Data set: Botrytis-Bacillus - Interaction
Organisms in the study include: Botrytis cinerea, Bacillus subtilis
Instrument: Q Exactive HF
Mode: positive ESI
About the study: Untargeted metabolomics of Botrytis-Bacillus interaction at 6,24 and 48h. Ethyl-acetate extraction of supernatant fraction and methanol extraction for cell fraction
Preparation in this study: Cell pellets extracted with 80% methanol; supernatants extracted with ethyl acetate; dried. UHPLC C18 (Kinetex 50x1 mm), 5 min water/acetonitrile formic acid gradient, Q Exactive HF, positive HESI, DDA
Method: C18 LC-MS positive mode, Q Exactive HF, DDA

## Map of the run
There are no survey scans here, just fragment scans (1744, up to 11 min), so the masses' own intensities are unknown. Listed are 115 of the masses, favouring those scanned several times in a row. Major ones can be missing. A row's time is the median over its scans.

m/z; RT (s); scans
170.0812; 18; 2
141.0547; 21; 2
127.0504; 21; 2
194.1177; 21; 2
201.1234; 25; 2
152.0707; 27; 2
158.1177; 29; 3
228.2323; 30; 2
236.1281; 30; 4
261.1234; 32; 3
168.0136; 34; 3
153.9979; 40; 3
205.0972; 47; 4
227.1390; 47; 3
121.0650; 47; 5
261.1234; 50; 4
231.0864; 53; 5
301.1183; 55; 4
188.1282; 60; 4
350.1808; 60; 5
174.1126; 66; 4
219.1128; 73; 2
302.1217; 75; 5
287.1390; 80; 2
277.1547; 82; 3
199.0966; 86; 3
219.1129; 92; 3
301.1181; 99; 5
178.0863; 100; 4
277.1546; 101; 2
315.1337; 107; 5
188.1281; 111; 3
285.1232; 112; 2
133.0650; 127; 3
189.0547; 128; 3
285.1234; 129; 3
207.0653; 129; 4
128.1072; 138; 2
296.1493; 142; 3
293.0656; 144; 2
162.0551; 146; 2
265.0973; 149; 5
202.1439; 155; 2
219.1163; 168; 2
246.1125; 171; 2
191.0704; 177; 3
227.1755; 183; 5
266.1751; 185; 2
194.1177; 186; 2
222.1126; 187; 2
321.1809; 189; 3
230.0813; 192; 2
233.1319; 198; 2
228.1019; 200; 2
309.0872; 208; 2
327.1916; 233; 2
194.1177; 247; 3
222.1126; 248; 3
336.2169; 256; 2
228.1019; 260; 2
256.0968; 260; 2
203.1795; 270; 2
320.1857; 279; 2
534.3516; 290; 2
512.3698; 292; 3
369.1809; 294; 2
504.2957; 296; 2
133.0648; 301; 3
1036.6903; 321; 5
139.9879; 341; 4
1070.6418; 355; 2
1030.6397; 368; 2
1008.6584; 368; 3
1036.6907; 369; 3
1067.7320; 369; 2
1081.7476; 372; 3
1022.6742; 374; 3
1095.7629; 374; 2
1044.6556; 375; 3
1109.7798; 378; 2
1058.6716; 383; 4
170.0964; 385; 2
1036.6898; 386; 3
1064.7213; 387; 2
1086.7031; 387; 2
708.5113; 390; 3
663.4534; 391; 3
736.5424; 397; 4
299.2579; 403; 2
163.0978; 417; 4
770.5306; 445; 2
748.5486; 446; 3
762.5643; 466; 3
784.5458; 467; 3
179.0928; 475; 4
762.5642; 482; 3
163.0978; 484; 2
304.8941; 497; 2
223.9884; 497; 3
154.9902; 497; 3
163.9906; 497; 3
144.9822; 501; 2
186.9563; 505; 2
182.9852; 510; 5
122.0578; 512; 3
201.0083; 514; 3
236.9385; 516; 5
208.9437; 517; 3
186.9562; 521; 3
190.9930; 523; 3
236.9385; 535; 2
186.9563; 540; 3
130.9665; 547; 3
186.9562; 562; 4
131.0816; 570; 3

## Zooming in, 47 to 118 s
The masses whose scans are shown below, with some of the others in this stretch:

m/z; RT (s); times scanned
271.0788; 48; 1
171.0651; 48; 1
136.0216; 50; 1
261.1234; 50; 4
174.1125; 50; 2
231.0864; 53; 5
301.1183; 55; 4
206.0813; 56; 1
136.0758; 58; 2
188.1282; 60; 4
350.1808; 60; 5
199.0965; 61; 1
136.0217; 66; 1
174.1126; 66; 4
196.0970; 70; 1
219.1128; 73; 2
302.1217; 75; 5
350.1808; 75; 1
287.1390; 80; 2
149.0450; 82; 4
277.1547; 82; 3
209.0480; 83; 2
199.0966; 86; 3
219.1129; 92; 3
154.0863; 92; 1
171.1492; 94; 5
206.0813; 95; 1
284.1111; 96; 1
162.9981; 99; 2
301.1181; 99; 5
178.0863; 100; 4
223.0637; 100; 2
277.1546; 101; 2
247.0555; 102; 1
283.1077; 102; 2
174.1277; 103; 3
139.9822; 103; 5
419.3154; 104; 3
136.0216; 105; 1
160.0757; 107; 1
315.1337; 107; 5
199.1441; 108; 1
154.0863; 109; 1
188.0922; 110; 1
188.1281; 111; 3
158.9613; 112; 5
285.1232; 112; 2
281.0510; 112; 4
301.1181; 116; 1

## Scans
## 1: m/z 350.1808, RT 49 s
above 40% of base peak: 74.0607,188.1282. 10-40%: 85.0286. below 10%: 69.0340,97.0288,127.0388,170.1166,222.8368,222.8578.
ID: The ion is C15H28NO8+. Confidence 1.00.
Peak formulas, by exact mass:
  188.1282: C9H18NO3+
  97.0288: C5H5O2+
  85.0286: C4H5O2+
  74.0607: C3H8NO+

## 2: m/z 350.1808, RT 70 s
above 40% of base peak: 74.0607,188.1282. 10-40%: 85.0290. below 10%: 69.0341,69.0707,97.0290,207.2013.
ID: The ion is C15H28NO8+. Confidence 1.00.
Peak formulas, by exact mass:
  188.1282: C9H18NO3+
  97.0290: C5H5O2+
  85.0290: C4H5O2+
  74.0607: C3H8NO+
  69.0707: C5H9+

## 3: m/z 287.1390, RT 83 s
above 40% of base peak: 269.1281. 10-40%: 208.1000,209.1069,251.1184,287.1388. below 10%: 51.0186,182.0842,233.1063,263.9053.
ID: C16H19N2O3+; most likely C16H18N2O3 as [M+H]+. No structure assigned. Confidence 0.99. Likely class: Harmala alkaloids.
Ranked candidates for C16H18N2O3 [M+H]+:
  OCC(O)C(O)CCc1nccc2c1[nH]c1ccccc12 (in silico) 0.11
  something else 0.89
Peak formulas, by exact mass:
  287.1388: C16H19N2O3+ precursor
  269.1281: C16H17N2O2+ loss of H2O
  251.1184: C16H15N2O+ loss of 2 H2O
  209.1069: C14H13N2+ loss of C2H6O3
  208.1000: C14H12N2+•

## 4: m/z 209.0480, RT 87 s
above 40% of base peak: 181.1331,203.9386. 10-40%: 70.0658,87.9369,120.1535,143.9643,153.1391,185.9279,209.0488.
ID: By mass alone: 70.0658 C4H8N+. Formula: undetermined. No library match.

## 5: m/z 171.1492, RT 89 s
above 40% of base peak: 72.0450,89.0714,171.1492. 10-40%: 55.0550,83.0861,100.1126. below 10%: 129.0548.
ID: C9H19N2O+; most likely C9H18N2O as [M+H]+. No structure assigned. Confidence 0.89.
Ranked candidates for C9H18N2O [M+H]+:
  3-Cyclohexyl-1,1-dimethylurea, CN(C)C(=O)NC1CCCCC1 0.28
  something else 0.72
Peak formulas, by exact mass:
  171.1492: C9H19N2O+ precursor
  100.1126: C6H14N+ loss of C3H5NO
  89.0714: C3H9N2O+ loss of C6H10
  83.0861: C6H11+ loss of C3H8N2O
  72.0450: C3H6NO+ loss of C6H13N
  55.0550: C4H7+

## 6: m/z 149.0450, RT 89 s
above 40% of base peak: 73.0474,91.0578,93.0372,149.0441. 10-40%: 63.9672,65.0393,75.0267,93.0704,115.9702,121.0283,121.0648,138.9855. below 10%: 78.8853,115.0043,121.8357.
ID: Formula: undetermined. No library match.

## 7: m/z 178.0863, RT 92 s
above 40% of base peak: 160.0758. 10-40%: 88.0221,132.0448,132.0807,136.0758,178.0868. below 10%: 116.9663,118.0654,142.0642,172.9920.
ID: C10H12NO2+; most likely C10H11NO2 as [M+H]+. No structure assigned. Confidence 0.87.
Ranked candidates for C10H11NO2 [M+H]+:
  3-(2-hydroxyethyl)-1,3-dihydroindol-2-one, O=C1Nc2ccccc2C1CCO 0.05
  3-hydroxy-1,3,4,5-tetrahydro-1-benzazepin-2-one, O=C1Nc2ccccc2CCC1O 0.05
  3a-Hydroxyfuroindoline, OC12CCOC1Nc1ccccc12 0.04
  CC1c2ccccc2NC(=O)C1O (in silico) 0.03
  something else 0.83
Peak formulas, by exact mass:
  178.0868: C10H12NO2+ precursor
  160.0758: C10H10NO+ loss of H2O
  136.0758: C8H10NO+ loss of C2H2O
  132.0807: C9H10N+ loss of CH2O2
  132.0448: C8H6NO+ loss of C2H6O
  118.0654: C8H8N+ loss of C2H4O2

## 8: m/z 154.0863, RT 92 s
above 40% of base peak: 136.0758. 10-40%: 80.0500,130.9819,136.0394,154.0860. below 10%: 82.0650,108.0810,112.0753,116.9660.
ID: C8H12NO2+; most likely C8H11NO2 as [M+H]+. No structure assigned. Confidence 0.82.
Ranked candidates for C8H11NO2 [M+H]+:
  1-[5-(hydroxymethyl)-1H-pyrrol-2-yl]propan-1-one, CCC(=O)c1ccc(CO)[nH]1 0.07
  4-(1H-pyrrol-2-yl)butanoic acid, O=C(O)CCCc1ccc[nH]1 0.04
  something else 0.89
Peak formulas, by exact mass:
  154.0860: C8H12NO2+ precursor
  136.0758: C8H10NO+ loss of H2O
  108.0810: C7H10N+ loss of CH2O2
  80.0500: C5H6N+ loss of C3H6O2

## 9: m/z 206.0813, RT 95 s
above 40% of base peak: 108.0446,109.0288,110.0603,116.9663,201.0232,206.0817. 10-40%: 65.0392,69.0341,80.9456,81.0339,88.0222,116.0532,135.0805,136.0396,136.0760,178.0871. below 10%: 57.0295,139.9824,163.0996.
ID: The ion is C11H12NO3+. Confidence 0.98.
Ranked candidates for C11H11NO3 [M+H]+:
  1-(4-hydroxyphenyl)-3-methylpyrrolidine-2,5-dione, CC1CC(=O)N(c2ccc(O)cc2)C1=O 0.15
  1-(4-hydroxyphenyl)piperidine-2,6-dione, O=C1CCCC(=O)N1c1ccc(O)cc1 0.03
  something else 0.82
Peak formulas, by exact mass:
  206.0817: C11H12NO3+ precursor
  178.0871: C10H12NO2+ loss of CO
  136.0760: C8H10NO+ loss of C3H2O2
  136.0396: C7H6NO2+ loss of C4H6O
  135.0805: C9H11O+ loss of C2HNO2
  110.0603: C6H8NO+ loss of C5H4O2
  109.0288: C6H5O2+ loss of C5H7NO
  108.0446: C6H6NO+ loss of C5H6O2
  81.0339: C5H5O+
  69.0341: C4H5O+
  65.0392: C5H5+

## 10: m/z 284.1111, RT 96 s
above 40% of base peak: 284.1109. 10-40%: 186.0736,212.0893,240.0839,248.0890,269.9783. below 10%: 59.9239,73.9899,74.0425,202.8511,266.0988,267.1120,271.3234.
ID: The ion is C16H15N2O3+. The selected precursor is its M+1 isotope peak.

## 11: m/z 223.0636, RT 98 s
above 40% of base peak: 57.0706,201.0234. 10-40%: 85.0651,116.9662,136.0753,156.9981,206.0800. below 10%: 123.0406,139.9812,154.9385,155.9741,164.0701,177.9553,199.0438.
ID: By mass alone: 85.0651 C5H9O+, 57.0706 C4H9+. Formula: undetermined. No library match.

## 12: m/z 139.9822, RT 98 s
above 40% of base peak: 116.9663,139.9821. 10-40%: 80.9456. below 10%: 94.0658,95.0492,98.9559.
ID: Reads as inorganic or metal-containing ion. Confidence 0.65.

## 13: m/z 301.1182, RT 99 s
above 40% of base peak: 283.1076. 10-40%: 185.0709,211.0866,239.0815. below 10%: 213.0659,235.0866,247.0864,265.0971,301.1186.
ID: Tentatively 3,4,5-trihydroxy-1-(9H-pyrido[3,4-b]indol-1-yl)pentan-1-one, O=C(CC(O)C(O)CO)c1nccc2c1[nH]c1ccccc12 (C16H16N2O4, [M+H]+). Confidence 0.64. Likely class: Harmala alkaloids.
Ranked candidates for C16H16N2O4 [M+H]+:
  3,4,5-trihydroxy-1-(9H-pyrido[3,4-b]indol-1-yl)pentan-1-one, O=C(CC(O)C(O)CO)c1nccc2c1[nH]c1ccccc12 0.64
  3,4,5-trihydroxy-2-(9H-pyrido[3,4-b]indol-1-yl)pentanal, O=CC(c1nccc2c1[nH]c1ccccc12)C(O)C(O)CO 0.03
  something else 0.33
Peak formulas, by exact mass:
  301.1186: C16H17N2O4+ precursor
  283.1076: C16H15N2O3+ loss of H2O
  265.0971: C16H13N2O2+ loss of 2 H2O
  247.0864: C16H11N2O+ loss of 3 H2O
  239.0815: C14H11N2O2+ loss of C2H6O2
  235.0866: C15H11N2O+
  213.0659: C12H9N2O2+ loss of C4H8O2
  211.0866: C13H11N2O+ loss of C3H6O3
  185.0709: C11H9N2O+

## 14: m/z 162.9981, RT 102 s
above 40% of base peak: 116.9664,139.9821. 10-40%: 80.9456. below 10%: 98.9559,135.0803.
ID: Reads as inorganic or metal-containing ion. Confidence 0.80.

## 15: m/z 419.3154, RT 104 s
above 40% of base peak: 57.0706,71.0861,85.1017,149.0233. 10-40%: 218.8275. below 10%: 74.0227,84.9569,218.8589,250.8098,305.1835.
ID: C26H43O4+; most likely C26H42O4 as [M+H]+. No structure assigned. Confidence 0.96. Likely class: Benzene and substituted derivatives.
Peak formulas, by exact mass:
  149.0233: C8H5O3+
  85.1017: C6H13+
  71.0861: C5H11+
  57.0706: C4H9+

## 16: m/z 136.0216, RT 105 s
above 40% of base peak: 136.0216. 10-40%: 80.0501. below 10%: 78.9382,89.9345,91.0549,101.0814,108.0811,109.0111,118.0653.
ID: The ion is C7H6NS+.

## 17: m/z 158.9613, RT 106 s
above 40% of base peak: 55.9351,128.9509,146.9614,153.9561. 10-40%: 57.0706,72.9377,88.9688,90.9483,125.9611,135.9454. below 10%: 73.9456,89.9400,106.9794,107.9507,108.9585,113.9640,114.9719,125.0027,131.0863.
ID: Reads as salt cluster ion. Confidence 0.80.

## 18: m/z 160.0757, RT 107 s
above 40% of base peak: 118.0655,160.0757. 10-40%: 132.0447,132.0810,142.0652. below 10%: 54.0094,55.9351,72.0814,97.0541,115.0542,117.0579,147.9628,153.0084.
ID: The ion is C10H10NO+. Confidence 1.00.
Peak formulas, by exact mass:
  160.0757: C10H10NO+ precursor
  142.0652: C10H8N+ loss of H2O
  132.0810: C9H10N+ loss of CO
  132.0447: C8H6NO+ loss of C2H4
  118.0655: C8H8N+ loss of C2H2O
  115.0542: C9H7+ loss of CH3NO

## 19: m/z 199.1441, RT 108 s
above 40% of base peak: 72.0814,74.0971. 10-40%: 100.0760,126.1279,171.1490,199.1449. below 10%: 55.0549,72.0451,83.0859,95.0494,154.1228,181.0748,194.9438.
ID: The ion is C10H19N2O2+. Confidence 1.00.
Ranked candidates for C10H18N2O2 [M+H]+:
  3,6-Diisopropylpiperazine-2,5-dione, CC(C)C1NC(=O)C(C(C)C)NC1=O 0.16
  something else 0.84
Peak formulas, by exact mass:
  199.1449: C10H19N2O2+ precursor
  171.1490: C9H19N2O+ loss of CO
  154.1228: C9H16NO+ loss of CH3NO
  126.1279: C8H16N+ loss of C2H3NO2
  100.0760: C5H10NO+ loss of C5H9NO
  95.0494: C6H7O+
  83.0859: C6H11+
  74.0971: C4H12N+
  72.0814: C4H10N+
  72.0451: C3H6NO+
  55.0549: C4H7+

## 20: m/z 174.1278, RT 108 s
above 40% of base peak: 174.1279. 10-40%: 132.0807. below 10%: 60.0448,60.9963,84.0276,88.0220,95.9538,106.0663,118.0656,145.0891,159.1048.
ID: Tentatively 2,2,4-Trimethyl-1,2-dihydroquinoline, CC1=CC(C)(C)Nc2ccccc21 (C12H15N, [M+H]+). Confidence 0.64. Likely class: Quinolines and derivatives.
Ranked candidates for C12H15N [M+H]+:
  2,2,4-Trimethyl-1,2-dihydroquinoline, CC1=CC(C)(C)Nc2ccccc21 0.64
  something else 0.36
Peak formulas, by exact mass:
  174.1279: C12H16N+ precursor
  159.1048: C11H13N+•
  145.0891: C10H11N+•
  132.0807: C9H10N+ loss of C3H6
  118.0656: C8H8N+ loss of C4H8
  106.0663: C7H8N+ loss of C5H8

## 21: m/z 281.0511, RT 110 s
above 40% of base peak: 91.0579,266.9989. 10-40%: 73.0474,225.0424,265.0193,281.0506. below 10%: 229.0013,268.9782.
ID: Reads as siloxane background ion. Confidence 0.95.

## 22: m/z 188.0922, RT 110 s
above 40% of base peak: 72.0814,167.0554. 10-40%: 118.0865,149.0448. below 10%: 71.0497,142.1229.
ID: Reads as siloxane background ion. Confidence 0.95.

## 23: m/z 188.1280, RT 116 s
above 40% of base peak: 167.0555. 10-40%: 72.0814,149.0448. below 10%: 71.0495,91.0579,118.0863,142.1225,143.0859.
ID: C9H18NO3+; most likely C9H17NO3 as [M+H]+. No structure assigned. Some main peaks are unassigned, so the spectrum may be mixed.

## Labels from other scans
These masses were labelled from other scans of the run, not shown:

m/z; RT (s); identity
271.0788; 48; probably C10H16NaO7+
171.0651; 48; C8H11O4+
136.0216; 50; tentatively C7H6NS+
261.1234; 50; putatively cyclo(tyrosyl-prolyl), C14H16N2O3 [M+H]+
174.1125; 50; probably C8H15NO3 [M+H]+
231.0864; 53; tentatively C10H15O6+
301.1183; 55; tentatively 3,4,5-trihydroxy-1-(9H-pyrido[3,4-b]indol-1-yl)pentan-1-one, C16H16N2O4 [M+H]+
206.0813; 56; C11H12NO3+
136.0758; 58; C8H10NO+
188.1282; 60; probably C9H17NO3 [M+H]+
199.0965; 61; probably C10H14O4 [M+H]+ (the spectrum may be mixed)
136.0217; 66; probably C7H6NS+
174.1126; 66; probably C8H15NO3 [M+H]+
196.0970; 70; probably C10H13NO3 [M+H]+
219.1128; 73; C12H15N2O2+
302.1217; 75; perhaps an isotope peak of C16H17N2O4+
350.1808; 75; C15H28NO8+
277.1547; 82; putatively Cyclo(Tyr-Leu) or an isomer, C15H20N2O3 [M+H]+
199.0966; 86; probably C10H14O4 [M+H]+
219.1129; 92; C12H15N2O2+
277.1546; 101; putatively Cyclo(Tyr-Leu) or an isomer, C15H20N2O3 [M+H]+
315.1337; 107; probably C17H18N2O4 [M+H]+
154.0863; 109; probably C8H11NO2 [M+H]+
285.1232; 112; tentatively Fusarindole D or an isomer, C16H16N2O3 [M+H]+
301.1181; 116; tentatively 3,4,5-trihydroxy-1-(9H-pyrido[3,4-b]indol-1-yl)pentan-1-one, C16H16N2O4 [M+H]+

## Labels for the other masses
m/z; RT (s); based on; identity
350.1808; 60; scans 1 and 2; C15H28NO8+
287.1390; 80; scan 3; probably C16H18N2O3 [M+H]+
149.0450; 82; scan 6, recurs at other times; unassigned (perhaps background, or a peak's tail)
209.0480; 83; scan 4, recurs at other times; unassigned (perhaps background, or a peak's tail)
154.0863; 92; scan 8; probably C8H11NO2 [M+H]+
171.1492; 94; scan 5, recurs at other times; probably C9H18N2O [M+H]+ (perhaps background, or a peak's tail)
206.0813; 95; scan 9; C11H12NO3+
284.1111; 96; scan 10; perhaps an isotope peak of C16H15N2O3+
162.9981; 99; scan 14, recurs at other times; probably an inorganic or metal-containing ion (perhaps background, or a peak's tail)
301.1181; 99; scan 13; tentatively 3,4,5-trihydroxy-1-(9H-pyrido[3,4-b]indol-1-yl)pentan-1-one, C16H16N2O4 [M+H]+
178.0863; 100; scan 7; probably C10H11NO2 [M+H]+
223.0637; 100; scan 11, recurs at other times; unassigned (perhaps background, or a peak's tail)
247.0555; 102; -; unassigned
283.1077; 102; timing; probably [M+H-H2O]+ of the molecule that gives 301.1181 (C16H16N2O4)
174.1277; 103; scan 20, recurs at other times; tentatively 2,2,4-Trimethyl-1,2-dihydroquinoline, C12H15N [M+H]+, usually a lab contaminant (perhaps background, or a peak's tail)
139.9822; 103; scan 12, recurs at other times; probably an inorganic or metal-containing ion (perhaps background, or a peak's tail)
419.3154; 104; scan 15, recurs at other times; probably C26H42O4 [M+H]+ (perhaps background, or a peak's tail)
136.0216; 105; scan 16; probably C7H6NS+
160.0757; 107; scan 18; C10H10NO+
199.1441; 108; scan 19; C10H19N2O2+
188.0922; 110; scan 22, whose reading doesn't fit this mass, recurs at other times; unassigned (perhaps background, or a peak's tail)
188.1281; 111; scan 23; probably C9H17NO3 [M+H]+ (the spectrum may be mixed)
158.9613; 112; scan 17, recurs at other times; probably a salt cluster ion (perhaps background, or a peak's tail)
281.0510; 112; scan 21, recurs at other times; probably a siloxane background ion (perhaps background, or a peak's tail)

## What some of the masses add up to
- At 99 s, 2 masses probably come from one molecule, tentatively 3,4,5-trihydroxy-1-(9H-pyrido[3,4-b]indol-1-yl)pentan-1-one (C16H16N2O4): 301.1181 [M+H]+ and 283.1077 [M+H-H2O]+.